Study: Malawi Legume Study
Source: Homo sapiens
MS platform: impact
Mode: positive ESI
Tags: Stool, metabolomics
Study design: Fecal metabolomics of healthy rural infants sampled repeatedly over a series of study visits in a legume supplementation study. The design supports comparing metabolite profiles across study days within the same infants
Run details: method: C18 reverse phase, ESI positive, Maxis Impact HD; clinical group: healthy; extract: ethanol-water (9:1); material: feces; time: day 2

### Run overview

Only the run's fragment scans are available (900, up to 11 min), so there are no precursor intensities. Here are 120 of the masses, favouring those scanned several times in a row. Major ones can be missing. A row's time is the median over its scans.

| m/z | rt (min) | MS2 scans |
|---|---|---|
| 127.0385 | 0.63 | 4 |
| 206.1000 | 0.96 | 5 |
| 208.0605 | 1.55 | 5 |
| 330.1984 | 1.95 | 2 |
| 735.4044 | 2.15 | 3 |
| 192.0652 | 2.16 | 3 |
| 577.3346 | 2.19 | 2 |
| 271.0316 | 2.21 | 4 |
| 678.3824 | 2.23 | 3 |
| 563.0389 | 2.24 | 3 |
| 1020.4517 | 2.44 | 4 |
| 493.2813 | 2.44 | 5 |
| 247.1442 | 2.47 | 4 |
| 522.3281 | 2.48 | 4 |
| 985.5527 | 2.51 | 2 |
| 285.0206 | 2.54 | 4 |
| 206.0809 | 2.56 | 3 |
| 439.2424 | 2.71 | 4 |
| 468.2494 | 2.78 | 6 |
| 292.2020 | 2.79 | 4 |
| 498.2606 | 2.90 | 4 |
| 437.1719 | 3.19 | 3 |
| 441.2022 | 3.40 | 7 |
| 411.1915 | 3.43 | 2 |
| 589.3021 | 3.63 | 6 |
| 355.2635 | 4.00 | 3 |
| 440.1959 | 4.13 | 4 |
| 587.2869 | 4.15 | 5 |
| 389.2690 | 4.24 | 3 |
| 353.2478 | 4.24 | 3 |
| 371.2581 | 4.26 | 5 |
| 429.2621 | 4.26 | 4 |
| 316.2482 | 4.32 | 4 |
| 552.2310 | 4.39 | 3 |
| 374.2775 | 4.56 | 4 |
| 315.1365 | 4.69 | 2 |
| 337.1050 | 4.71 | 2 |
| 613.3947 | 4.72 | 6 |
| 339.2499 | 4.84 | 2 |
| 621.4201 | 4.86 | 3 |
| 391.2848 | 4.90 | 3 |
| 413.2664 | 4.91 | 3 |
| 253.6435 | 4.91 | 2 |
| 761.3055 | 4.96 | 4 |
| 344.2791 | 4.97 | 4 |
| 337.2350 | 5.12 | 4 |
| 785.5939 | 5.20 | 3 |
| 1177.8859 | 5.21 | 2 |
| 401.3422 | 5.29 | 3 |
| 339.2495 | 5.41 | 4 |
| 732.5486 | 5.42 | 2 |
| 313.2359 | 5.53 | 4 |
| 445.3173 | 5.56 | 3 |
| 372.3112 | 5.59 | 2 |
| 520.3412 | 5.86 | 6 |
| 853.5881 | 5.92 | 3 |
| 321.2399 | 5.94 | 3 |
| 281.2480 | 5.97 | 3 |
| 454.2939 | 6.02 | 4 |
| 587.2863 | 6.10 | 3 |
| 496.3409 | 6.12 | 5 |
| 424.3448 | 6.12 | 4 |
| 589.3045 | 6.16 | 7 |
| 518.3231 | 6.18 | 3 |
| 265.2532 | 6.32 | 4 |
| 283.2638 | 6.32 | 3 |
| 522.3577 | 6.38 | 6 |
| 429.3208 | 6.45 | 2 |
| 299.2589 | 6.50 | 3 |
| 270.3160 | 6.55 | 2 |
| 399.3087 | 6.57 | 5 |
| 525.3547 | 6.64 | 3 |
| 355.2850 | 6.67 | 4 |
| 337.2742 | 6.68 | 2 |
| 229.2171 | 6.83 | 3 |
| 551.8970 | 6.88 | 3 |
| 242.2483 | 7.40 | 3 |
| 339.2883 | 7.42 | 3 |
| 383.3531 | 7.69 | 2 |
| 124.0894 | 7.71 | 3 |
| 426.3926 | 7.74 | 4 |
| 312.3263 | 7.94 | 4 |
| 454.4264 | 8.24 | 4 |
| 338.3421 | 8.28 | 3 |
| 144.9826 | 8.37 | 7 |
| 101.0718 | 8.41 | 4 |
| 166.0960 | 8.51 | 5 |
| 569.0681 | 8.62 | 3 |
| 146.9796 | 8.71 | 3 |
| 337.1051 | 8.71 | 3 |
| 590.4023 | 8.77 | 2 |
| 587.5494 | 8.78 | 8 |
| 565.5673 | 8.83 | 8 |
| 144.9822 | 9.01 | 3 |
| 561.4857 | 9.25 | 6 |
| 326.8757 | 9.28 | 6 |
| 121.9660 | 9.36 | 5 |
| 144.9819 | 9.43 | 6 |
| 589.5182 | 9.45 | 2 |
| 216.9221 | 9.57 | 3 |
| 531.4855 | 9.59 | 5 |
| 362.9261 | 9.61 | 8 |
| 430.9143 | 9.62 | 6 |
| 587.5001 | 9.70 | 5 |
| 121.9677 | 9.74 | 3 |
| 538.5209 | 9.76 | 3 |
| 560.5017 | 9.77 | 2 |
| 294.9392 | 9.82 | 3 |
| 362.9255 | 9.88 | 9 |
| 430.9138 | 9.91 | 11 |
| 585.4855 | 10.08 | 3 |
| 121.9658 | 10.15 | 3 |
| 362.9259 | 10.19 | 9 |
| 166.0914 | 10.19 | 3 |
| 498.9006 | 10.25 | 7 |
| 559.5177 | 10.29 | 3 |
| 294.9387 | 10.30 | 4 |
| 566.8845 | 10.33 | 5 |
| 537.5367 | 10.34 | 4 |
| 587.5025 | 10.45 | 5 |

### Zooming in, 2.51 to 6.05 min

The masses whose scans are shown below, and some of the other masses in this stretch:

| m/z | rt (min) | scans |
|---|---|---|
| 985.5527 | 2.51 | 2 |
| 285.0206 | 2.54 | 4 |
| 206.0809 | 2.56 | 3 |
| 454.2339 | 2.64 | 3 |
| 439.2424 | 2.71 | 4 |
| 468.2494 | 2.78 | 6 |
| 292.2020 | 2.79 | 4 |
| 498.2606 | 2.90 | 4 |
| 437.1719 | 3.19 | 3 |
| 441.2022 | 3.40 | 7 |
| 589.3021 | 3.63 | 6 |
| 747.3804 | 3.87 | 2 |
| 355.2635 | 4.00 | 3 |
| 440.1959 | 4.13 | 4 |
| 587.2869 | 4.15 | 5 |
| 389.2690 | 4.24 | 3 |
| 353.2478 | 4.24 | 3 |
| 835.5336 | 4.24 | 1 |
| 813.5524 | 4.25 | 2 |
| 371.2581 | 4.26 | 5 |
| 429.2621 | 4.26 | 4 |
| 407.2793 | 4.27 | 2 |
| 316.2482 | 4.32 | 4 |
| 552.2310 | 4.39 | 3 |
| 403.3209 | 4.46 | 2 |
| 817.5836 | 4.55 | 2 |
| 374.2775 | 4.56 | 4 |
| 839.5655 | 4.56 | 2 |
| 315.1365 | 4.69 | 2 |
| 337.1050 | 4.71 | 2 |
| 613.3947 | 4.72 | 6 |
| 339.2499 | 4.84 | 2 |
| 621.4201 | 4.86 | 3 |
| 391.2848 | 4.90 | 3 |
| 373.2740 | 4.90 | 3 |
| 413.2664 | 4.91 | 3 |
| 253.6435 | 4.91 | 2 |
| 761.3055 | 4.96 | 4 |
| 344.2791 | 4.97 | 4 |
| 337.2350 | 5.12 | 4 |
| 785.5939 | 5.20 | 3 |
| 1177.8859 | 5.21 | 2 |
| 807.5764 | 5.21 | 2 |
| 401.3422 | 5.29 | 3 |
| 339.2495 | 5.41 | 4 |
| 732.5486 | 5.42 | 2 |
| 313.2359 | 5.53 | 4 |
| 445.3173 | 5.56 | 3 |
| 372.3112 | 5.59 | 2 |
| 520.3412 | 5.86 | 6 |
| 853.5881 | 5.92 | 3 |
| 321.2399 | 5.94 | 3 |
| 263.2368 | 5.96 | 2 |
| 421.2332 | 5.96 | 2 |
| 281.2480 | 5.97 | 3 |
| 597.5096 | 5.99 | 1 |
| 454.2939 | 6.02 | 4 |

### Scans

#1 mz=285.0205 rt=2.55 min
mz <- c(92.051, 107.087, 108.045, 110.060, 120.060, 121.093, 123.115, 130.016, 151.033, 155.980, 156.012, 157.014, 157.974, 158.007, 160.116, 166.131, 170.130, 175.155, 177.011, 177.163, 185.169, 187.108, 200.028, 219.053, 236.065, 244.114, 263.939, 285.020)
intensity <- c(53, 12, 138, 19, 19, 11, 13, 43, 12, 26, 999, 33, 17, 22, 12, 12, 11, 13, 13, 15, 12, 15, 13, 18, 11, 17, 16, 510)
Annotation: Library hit: Sulfachloropyridazine; C10H9ClN4O2S; [M+H]+; n1nc(Cl)ccc1NS(=O)(=O)c1ccc(N)cc1. Ambiguous: Sulfaclozine (Nc1ccc(S(=O)(=O)Nc2cncc(Cl)n2)cc1) fits too.
Fragment ions:
- 108.045 C6H6NO+
- 110.060 C6H8NO+
- 130.016 C4H5ClN3+
- 156.012 C6H6NO2S+
- 285.020 precursor

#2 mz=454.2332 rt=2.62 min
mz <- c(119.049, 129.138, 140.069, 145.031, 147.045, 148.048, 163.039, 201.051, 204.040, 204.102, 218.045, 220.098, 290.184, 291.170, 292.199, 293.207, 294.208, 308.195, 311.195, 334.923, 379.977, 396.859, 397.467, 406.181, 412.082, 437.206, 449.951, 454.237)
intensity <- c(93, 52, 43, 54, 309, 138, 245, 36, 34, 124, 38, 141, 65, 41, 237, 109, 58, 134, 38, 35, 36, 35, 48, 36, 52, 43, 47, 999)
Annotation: Ion C25H32N3O5+, likely [M+H]+ of C25H31N3O5; structure open.
Fragment ions:
- 119.049 C8H7O+
- 129.138 C7H17N2+
- 147.045 C9H7O2+
- 163.039 C9H7O3+
- 201.051 C7H9N2O5+
- 204.040 C9H6N3O3+
- 204.102 C12H14NO2+
- 218.045 C11H8NO4+
- 220.098 C12H14NO3+
- 291.170 C16H23N2O3+
- 294.208 C17H28NO3+
- 437.206 C25H29N2O5+ (loss of NH3)
- 454.237 precursor
Chance of each structure for C25H31N3O5 [M+H]+:
- O=C(C=Cc1ccc(O)cc1)NCCCCNCCCNC(=O)C=Cc1ccc(O)c(O)c1 (in silico), p=5%
- NCCCNCCCCN(C(=O)C=Cc1ccc(O)cc1)C(=O)C=Cc1ccc(O)c(O)c1 (in silico), p=4%
- Coumaroyl,Caffeoyl-spermidine, O=C(C=Cc1ccc(O)c(O)c1)NCCCCNCCCNC(=O)C=Cc1ccc(O)cc1 (in silico), p=4%
- something else, p=87%

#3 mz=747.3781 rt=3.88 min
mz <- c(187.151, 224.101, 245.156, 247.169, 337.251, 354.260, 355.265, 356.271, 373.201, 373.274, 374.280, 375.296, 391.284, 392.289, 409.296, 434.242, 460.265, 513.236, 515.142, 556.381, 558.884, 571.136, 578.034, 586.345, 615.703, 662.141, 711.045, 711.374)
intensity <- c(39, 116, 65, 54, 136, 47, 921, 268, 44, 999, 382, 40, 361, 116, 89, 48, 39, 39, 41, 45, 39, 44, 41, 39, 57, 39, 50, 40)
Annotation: Ion C36H59O16+, likely [M+H]+ of C36H58O16; structure open. Class: Steroids and steroid derivatives.
Fragment ions:
- 247.169 C16H23O2+
- 355.265 C24H35O2+
- 356.271 C24H36O2+•
- 373.201 C22H29O5+
- 373.274 C24H37O3+
- 391.284 C24H39O4+
- 409.296 C24H41O5+
Chance of each structure for C36H58O16 [M+H]+:
- CC(CCC(=O)O)C1CCC2C3C(O)CC4CC(OC5OC(C(=O)O)C(OC6OC(CO)C(O)C(O)C6O)C(O)C5O)CCC4(C)C3CC(O)C12C (in silico), p=9%
- CC(CCC(=O)O)C1CCC2C3C(O)CC4CC(OC5OC(C(=O)O)C(O)C(OC6OC(CO)C(O)C(O)C6O)C5O)CCC4(C)C3CC(O)C12C (in silico), p=7%
- something else, p=84%

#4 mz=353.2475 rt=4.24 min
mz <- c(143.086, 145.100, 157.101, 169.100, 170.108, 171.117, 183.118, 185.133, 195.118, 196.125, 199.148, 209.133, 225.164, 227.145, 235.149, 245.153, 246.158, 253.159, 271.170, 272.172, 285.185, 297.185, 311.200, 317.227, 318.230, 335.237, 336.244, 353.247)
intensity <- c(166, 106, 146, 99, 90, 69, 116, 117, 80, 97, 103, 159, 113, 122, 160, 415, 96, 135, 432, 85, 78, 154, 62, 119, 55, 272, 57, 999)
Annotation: Ion formula C24H33O2+; adduct and structure open. Class: Steroids and steroid derivatives. Possibly formed in the source.
Fragment ions:
- 143.086 C11H11+
- 157.101 C12H13+
- 171.117 C13H15+
- 185.133 C14H17+
- 195.118 C15H15+
- 196.125 C15H16+•
- 199.148 C15H19+
- 209.133 C16H17+
- 225.164 C17H21+
- 235.149 C18H19+
- 245.153 C16H21O2+
- 253.159 C18H21O+
- 271.170 C18H23O2+ (loss of C6H10)
- 285.185 C19H25O2+ (loss of C5H8)
- 297.185 C20H25O2+ (loss of C4H8)
- 311.200 C21H27O2+ (loss of C3H6)
- 317.227 C24H29+ (loss of 2 H2O)
- 335.237 C24H31O+ (loss of H2O)
- 336.244 C24H32O+•
- 353.247 precursor

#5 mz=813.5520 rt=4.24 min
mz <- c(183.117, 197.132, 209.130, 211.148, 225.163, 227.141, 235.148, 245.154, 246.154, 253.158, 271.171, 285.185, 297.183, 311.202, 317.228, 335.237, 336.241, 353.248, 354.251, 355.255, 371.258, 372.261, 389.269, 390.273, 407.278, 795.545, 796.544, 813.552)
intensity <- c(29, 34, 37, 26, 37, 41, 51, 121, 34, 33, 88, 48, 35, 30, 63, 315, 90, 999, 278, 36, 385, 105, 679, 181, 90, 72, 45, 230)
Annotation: Ion formula C48H77O10+; adduct and structure open.
Fragment ions:
- 235.148 C18H19+
- 245.154 C16H21O2+
- 271.171 C18H23O2+
- 285.185 C19H25O2+
- 317.228 C24H29+
- 335.237 C24H31O+
- 353.248 C24H33O2+
- 371.258 C24H35O3+
- 389.269 C24H37O4+
- 795.545 C48H75O9+ (loss of H2O)
- 813.552 precursor

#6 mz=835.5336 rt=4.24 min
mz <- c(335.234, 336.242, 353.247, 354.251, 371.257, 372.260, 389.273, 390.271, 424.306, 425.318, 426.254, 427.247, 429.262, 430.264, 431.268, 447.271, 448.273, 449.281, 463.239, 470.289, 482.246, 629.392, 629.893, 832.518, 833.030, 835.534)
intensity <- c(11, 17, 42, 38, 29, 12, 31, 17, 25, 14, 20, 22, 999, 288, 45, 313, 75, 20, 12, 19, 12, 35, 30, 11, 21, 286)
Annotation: Ion formula C48H76NaO10+; adduct and structure open.
Fragment ions:
- 429.262 C24H38NaO5+
- 835.534 precursor

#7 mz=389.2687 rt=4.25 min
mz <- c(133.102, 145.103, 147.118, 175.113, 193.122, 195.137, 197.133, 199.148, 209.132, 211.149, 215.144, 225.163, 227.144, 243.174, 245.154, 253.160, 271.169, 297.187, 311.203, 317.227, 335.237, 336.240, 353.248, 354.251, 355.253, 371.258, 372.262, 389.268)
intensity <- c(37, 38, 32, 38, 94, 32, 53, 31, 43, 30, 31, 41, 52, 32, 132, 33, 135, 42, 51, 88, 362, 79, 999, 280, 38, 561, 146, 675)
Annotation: Ion formula C24H37O4+; adduct and structure open.
Fragment ions:
- 193.122 C12H17O2+
- 197.133 C15H17+
- 209.132 C16H17+
- 227.144 C16H19O+
- 245.154 C16H21O2+
- 271.169 C18H23O2+
- 317.227 C24H29+
- 335.237 C24H31O+ (loss of 3 H2O)
- 353.248 C24H33O2+ (loss of 2 H2O)
- 371.258 C24H35O3+ (loss of H2O)
- 389.268 precursor

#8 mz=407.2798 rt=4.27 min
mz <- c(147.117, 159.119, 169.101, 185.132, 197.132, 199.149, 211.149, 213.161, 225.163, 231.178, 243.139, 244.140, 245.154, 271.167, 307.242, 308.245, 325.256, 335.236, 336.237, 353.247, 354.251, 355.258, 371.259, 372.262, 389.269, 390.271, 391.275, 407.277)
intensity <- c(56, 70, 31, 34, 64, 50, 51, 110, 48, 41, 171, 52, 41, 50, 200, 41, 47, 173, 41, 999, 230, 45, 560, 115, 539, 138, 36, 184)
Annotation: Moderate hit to 3-alpha-7-beta-12-keto, CC(CCC(=O)O)C1CCC2C3C(O)CC4CC(O)CCC4(C)C3CC(=O)C12C; C24H38O5 as [M+H]+. The formula is firmer than the structure.
Fragment ions:
- 147.117 C11H15+
- 169.101 C13H13+
- 197.132 C15H17+
- 199.149 C15H19+
- 211.149 C16H19+
- 245.154 C16H21O2+
- 307.242 C23H31+
- 335.236 C24H31O+
- 353.247 C24H33O2+ (loss of 3 H2O)
- 371.259 C24H35O3+ (loss of 2 H2O)
- 389.269 C24H37O4+ (loss of H2O)
- 407.277 precursor

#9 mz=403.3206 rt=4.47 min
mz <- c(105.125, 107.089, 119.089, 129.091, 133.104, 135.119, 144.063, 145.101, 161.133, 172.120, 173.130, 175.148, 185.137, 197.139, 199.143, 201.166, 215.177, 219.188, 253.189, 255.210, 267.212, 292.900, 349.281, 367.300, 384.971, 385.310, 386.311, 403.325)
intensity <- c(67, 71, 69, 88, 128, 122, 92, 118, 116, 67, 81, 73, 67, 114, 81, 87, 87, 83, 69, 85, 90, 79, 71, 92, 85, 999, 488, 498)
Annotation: Ion formula C26H43O3+; adduct and structure open.
Fragment ions:
- 129.091 C7H13O2+
- 145.101 C11H13+
- 161.133 C12H17+
- 175.148 C13H19+
- 255.210 C19H27+
- 367.300 C26H39O+ (loss of 2 H2O)
- 385.310 C26H41O2+ (loss of H2O)
- 403.325 precursor

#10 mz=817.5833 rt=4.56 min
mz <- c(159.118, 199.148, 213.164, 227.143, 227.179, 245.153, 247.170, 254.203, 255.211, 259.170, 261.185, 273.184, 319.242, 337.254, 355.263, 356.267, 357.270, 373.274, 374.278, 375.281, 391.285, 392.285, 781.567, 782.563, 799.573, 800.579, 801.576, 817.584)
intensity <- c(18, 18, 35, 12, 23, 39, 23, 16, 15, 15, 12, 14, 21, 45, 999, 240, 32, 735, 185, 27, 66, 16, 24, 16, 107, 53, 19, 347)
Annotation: Ion formula C48H81O10+; adduct and structure open. Class: Steroids and steroid derivatives.
Fragment ions:
- 337.254 C24H33O+
- 355.263 C24H35O2+
- 373.274 C24H37O3+
- 391.285 C24H39O4+
- 799.573 C48H79O9+ (loss of H2O)
- 817.584 precursor

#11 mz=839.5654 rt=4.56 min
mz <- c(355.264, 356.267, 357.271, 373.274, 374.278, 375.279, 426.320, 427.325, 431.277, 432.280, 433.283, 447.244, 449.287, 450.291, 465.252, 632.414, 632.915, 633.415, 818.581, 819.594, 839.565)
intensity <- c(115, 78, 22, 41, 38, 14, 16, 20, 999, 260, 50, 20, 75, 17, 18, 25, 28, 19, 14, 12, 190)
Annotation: Ion formula C48H80NaO10+; adduct and structure open.
Fragment ions:
- 355.264 C24H35O2+
- 373.274 C24H37O3+
- 431.277 C24H40NaO5+
- 449.287 C24H42NaO6+
- 839.565 precursor

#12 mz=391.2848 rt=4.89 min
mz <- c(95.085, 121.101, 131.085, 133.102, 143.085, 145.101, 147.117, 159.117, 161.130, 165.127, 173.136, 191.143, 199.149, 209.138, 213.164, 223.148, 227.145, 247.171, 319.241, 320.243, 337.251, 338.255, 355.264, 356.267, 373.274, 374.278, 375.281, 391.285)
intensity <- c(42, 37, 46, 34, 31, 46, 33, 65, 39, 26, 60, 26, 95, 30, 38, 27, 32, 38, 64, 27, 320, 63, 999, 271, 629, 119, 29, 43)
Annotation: Ion formula C24H39O4+; adduct and structure open. Possibly formed in the source.
Fragment ions:
- 95.085 C7H11+
- 131.085 C10H11+
- 145.101 C11H13+
- 159.117 C12H15+
- 199.149 C15H19+
- 319.241 C24H31+
- 355.264 C24H35O2+ (loss of 2 H2O)
- 373.274 C24H37O3+ (loss of H2O)
- 391.285 precursor

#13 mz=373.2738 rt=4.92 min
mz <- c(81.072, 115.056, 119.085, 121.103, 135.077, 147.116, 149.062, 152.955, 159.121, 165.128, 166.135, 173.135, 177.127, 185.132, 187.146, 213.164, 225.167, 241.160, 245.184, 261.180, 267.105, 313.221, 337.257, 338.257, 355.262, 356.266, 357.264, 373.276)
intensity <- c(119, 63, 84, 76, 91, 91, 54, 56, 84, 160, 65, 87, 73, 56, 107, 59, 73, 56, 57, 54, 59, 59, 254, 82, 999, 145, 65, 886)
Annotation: Ion formula C24H37O3+; adduct and structure open. Possibly formed in the source.
Fragment ions:
- 119.085 C9H11+
- 147.116 C11H15+
- 165.128 C11H17O+
- 177.127 C12H17O+
- 185.132 C14H17+
- 213.164 C16H21+
- 241.160 C17H21O+
- 355.262 C24H35O2+ (loss of H2O)
- 373.276 precursor

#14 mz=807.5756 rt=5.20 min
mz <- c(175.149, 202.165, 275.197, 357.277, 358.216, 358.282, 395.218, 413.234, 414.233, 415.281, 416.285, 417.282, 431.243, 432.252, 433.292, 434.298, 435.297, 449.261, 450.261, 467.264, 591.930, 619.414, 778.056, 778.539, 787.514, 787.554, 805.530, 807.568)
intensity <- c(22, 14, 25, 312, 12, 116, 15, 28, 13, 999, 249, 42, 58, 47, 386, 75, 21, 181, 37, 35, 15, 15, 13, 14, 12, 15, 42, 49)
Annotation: Ion formula C48H80NaO8+; adduct and structure open.
Fragment ions:
- 357.277 C22H38NaO2+
- 415.281 C24H40NaO4+
- 417.282 C20H42NaO7+
- 807.568 precursor

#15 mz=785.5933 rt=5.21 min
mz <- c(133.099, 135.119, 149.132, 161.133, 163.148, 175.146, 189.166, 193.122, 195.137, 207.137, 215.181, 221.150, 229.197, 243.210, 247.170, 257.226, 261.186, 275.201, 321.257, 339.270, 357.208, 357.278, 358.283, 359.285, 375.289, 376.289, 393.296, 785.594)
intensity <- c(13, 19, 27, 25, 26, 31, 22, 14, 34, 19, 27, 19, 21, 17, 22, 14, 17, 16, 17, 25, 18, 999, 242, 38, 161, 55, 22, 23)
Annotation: Ion formula C48H81O8+; adduct and structure open.
Fragment ions:
- 357.278 C24H37O2+
- 375.289 C24H39O3+
- 785.594 precursor

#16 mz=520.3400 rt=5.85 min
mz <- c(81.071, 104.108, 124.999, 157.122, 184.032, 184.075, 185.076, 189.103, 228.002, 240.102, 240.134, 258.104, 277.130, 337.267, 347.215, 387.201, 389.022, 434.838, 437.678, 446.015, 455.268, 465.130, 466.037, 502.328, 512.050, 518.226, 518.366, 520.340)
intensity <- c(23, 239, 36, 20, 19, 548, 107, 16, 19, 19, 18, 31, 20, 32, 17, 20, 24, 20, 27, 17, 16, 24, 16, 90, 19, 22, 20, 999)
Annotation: Fragments are those of a lysophosphatidylcholine. Mass fits LPC 18:2, C26H50NO7P, as [M+H]+.
Fragment ions:
- 81.071 C6H9+
- 104.108 C5H14NO+
- 502.328 C26H49NO6P+ (loss of H2O)
- 520.340 precursor

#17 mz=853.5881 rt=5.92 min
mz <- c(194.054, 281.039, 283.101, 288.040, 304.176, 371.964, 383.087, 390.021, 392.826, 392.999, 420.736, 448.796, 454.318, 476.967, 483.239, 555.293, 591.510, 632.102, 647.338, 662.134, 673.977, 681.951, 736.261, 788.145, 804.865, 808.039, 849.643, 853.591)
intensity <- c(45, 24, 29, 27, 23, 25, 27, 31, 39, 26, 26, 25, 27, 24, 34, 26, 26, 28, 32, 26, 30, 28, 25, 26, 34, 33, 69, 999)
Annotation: Ion formula C42H86NaO15+; adduct and structure open. Another ion of the same compound would help confirm this.

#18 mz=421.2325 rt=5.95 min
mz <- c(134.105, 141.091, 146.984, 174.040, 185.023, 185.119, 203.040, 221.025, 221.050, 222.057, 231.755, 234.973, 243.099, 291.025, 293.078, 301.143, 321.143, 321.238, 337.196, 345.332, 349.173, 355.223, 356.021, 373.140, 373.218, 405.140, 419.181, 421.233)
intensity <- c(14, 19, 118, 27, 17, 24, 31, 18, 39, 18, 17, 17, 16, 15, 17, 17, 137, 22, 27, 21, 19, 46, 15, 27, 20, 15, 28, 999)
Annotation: Tentatively Tri(butoxyethyl)phosphate, CCCCOCCOP(=O)(OCCOCCCC)OCCOCCCC (C18H39O7P, [M+Na]+).

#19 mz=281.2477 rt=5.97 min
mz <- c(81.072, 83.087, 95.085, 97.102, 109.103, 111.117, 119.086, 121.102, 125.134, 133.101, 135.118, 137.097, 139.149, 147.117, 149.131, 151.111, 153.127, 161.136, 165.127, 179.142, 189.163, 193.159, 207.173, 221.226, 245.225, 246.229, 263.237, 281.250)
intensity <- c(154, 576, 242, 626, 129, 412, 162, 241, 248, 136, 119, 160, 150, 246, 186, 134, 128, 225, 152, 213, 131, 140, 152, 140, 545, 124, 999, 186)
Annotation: Ion C18H33O2+, likely [M+H]+ of C18H32O2; structure open.
Fragment ions:
- 83.087 C6H11+
- 95.085 C7H11+
- 97.102 C7H13+
- 111.117 C8H15+
- 119.086 C9H11+
- 121.102 C9H13+
- 125.134 C9H17+
- 133.101 C10H13+
- 135.118 C10H15+
- 137.097 C9H13O+
- 139.149 C10H19+
- 147.117 C11H15+
- 151.111 C10H15O+
- 153.127 C10H17O+
- 165.127 C11H17O+
- 193.159 C13H21O+ (loss of C5H12O)
- 221.226 C16H29+ (loss of C2H4O2)
- 263.237 C18H31O+ (loss of H2O)
- 281.250 precursor

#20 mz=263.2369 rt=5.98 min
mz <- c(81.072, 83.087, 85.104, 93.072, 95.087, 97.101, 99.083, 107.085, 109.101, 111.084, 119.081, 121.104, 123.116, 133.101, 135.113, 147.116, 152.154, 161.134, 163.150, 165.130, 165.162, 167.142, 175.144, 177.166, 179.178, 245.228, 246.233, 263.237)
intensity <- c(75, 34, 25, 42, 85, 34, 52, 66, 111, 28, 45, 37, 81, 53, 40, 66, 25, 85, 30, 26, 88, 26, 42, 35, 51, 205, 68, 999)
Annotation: Elutes with scan 19, and the two masses fit one molecule, C18H32O2, as [M+H]+ there and [M+H-H2O]+ here. So this ion is probably C18H31O+.

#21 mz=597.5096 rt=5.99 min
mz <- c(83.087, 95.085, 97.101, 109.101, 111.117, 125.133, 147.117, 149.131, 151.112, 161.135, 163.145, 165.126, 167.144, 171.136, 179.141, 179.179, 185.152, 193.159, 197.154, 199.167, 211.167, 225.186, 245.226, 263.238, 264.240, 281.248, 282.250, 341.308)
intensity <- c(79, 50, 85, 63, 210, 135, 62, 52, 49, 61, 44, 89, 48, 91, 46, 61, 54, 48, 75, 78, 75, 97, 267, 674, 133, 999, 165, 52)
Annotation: Ion formula C36H69O6+; adduct and structure open.
Fragment ions:
- 95.085 C7H11+
- 97.101 C7H13+
- 109.101 C8H13+
- 111.117 C8H15+
- 125.133 C9H17+
- 147.117 C11H15+
- 151.112 C10H15O+
- 167.144 C11H19O+
- 193.159 C13H21O+
- 197.154 C12H21O2+
- 225.186 C14H25O2+
- 245.226 C18H29+
- 263.238 C18H31O+
- 281.248 C18H33O2+

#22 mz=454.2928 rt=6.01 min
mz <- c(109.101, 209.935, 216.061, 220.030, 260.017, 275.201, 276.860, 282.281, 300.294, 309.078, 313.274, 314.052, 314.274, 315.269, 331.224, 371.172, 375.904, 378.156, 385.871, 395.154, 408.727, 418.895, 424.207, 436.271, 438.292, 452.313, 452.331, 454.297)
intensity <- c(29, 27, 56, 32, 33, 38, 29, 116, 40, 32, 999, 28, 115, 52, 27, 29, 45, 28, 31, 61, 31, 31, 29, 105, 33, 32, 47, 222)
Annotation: Lipid: LPE 16:0 (C21H44NO7P, [M+H]+).
Fragment ions:
- 282.281 C18H36NO+
- 313.274 C19H37O3+
- 454.297 precursor

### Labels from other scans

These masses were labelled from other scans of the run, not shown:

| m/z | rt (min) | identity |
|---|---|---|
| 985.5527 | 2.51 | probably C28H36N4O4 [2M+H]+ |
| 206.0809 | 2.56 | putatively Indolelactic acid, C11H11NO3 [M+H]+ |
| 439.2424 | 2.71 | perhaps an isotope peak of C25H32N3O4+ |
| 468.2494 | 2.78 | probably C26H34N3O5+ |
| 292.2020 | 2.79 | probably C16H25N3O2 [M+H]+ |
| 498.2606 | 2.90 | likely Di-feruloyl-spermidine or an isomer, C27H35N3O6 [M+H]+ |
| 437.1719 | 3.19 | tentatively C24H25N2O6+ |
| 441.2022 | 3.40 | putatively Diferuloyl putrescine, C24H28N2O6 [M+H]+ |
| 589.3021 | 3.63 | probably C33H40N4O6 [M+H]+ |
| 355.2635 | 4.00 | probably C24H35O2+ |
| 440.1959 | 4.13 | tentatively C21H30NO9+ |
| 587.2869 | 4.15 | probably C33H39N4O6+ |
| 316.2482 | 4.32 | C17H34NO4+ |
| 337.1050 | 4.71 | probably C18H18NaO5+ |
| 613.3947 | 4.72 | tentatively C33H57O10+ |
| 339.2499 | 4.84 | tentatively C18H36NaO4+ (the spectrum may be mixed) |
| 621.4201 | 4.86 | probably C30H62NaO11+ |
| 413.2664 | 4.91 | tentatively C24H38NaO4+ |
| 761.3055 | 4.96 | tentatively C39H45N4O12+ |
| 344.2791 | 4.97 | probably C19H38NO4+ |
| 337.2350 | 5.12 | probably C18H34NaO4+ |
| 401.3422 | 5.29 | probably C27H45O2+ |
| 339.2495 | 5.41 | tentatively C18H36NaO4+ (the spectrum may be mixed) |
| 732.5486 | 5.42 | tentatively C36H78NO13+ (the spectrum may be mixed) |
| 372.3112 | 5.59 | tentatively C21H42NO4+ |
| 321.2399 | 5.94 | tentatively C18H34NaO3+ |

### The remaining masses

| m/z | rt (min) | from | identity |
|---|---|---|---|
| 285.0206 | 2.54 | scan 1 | putatively Sulfachloropyridazine or an isomer, C10H9ClN4O2S [M+H]+, often an added standard |
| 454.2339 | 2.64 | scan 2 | probably C25H31N3O5 [M+H]+ |
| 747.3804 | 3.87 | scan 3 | probably C36H58O16 [M+H]+ |
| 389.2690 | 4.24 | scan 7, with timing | probably [M+H-H2O]+ of the molecule that gives 407.2793 (tentatively 3-alpha-7-beta-12-keto or an isomer) |
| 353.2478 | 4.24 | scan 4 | C24H33O2+ |
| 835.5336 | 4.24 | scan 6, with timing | probably [2M+Na]+ of the molecule that gives 407.2793 (tentatively 3-alpha-7-beta-12-keto or an isomer) |
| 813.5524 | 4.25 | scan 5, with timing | probably [2M+H]+ of the molecule that gives 407.2793 (tentatively 3-alpha-7-beta-12-keto or an isomer) |
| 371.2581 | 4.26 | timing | probably [M+H-2H2O]+ of the molecule that gives 407.2793 (tentatively 3-alpha-7-beta-12-keto or an isomer) |
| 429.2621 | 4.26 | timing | probably [M+Na]+ of the molecule that gives 407.2793 (tentatively 3-alpha-7-beta-12-keto or an isomer) |
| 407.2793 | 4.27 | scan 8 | tentatively 3-alpha-7-beta-12-keto or an isomer, C24H38O5 [M+H]+ |
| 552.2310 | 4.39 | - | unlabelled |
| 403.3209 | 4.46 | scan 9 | C26H43O3+ |
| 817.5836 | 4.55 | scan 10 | C48H81O10+ |
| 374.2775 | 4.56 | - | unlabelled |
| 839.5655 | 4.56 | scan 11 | C48H80NaO10+ |
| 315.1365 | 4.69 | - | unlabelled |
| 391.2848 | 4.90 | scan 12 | C24H39O4+ |
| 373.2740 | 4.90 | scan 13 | C24H37O3+ |
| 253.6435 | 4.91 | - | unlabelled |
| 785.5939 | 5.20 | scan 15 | C48H81O8+ |
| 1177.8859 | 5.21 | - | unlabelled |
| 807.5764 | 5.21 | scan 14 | C48H80NaO8+ |
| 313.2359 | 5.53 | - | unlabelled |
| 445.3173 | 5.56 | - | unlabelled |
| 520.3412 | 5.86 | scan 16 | LPC 18:2, C26H50NO7P [M+H]+ |
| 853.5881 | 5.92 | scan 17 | probably C42H86NaO15+ |
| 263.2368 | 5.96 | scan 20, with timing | probably [M+H-H2O]+ of the molecule that gives 281.2480 (C18H32O2) |
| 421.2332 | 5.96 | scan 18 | tentatively Tri(butoxyethyl)phosphate, C18H39O7P [M+Na]+, usually a lab contaminant |
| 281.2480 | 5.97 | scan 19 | probably C18H32O2 [M+H]+ |
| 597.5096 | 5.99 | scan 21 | C36H69O6+ |
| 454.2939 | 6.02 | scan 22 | LPE 16:0, C21H44NO7P [M+H]+ |

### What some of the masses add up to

- At 4.27 min, 6 masses probably come from one molecule, tentatively 3-alpha-7-beta-12-keto or an isomer (C24H38O5): 407.2793 [M+H]+, 429.2621 [M+Na]+, 389.2690 [M+H-H2O]+, 371.2581 [M+H-2H2O]+, 813.5524 [2M+H]+ and 835.5336 [2M+Na]+.
- At 5.97 min, 2 masses probably come from one molecule, C18H32O2: 281.2480 [M+H]+ and 263.2368 [M+H-H2O]+.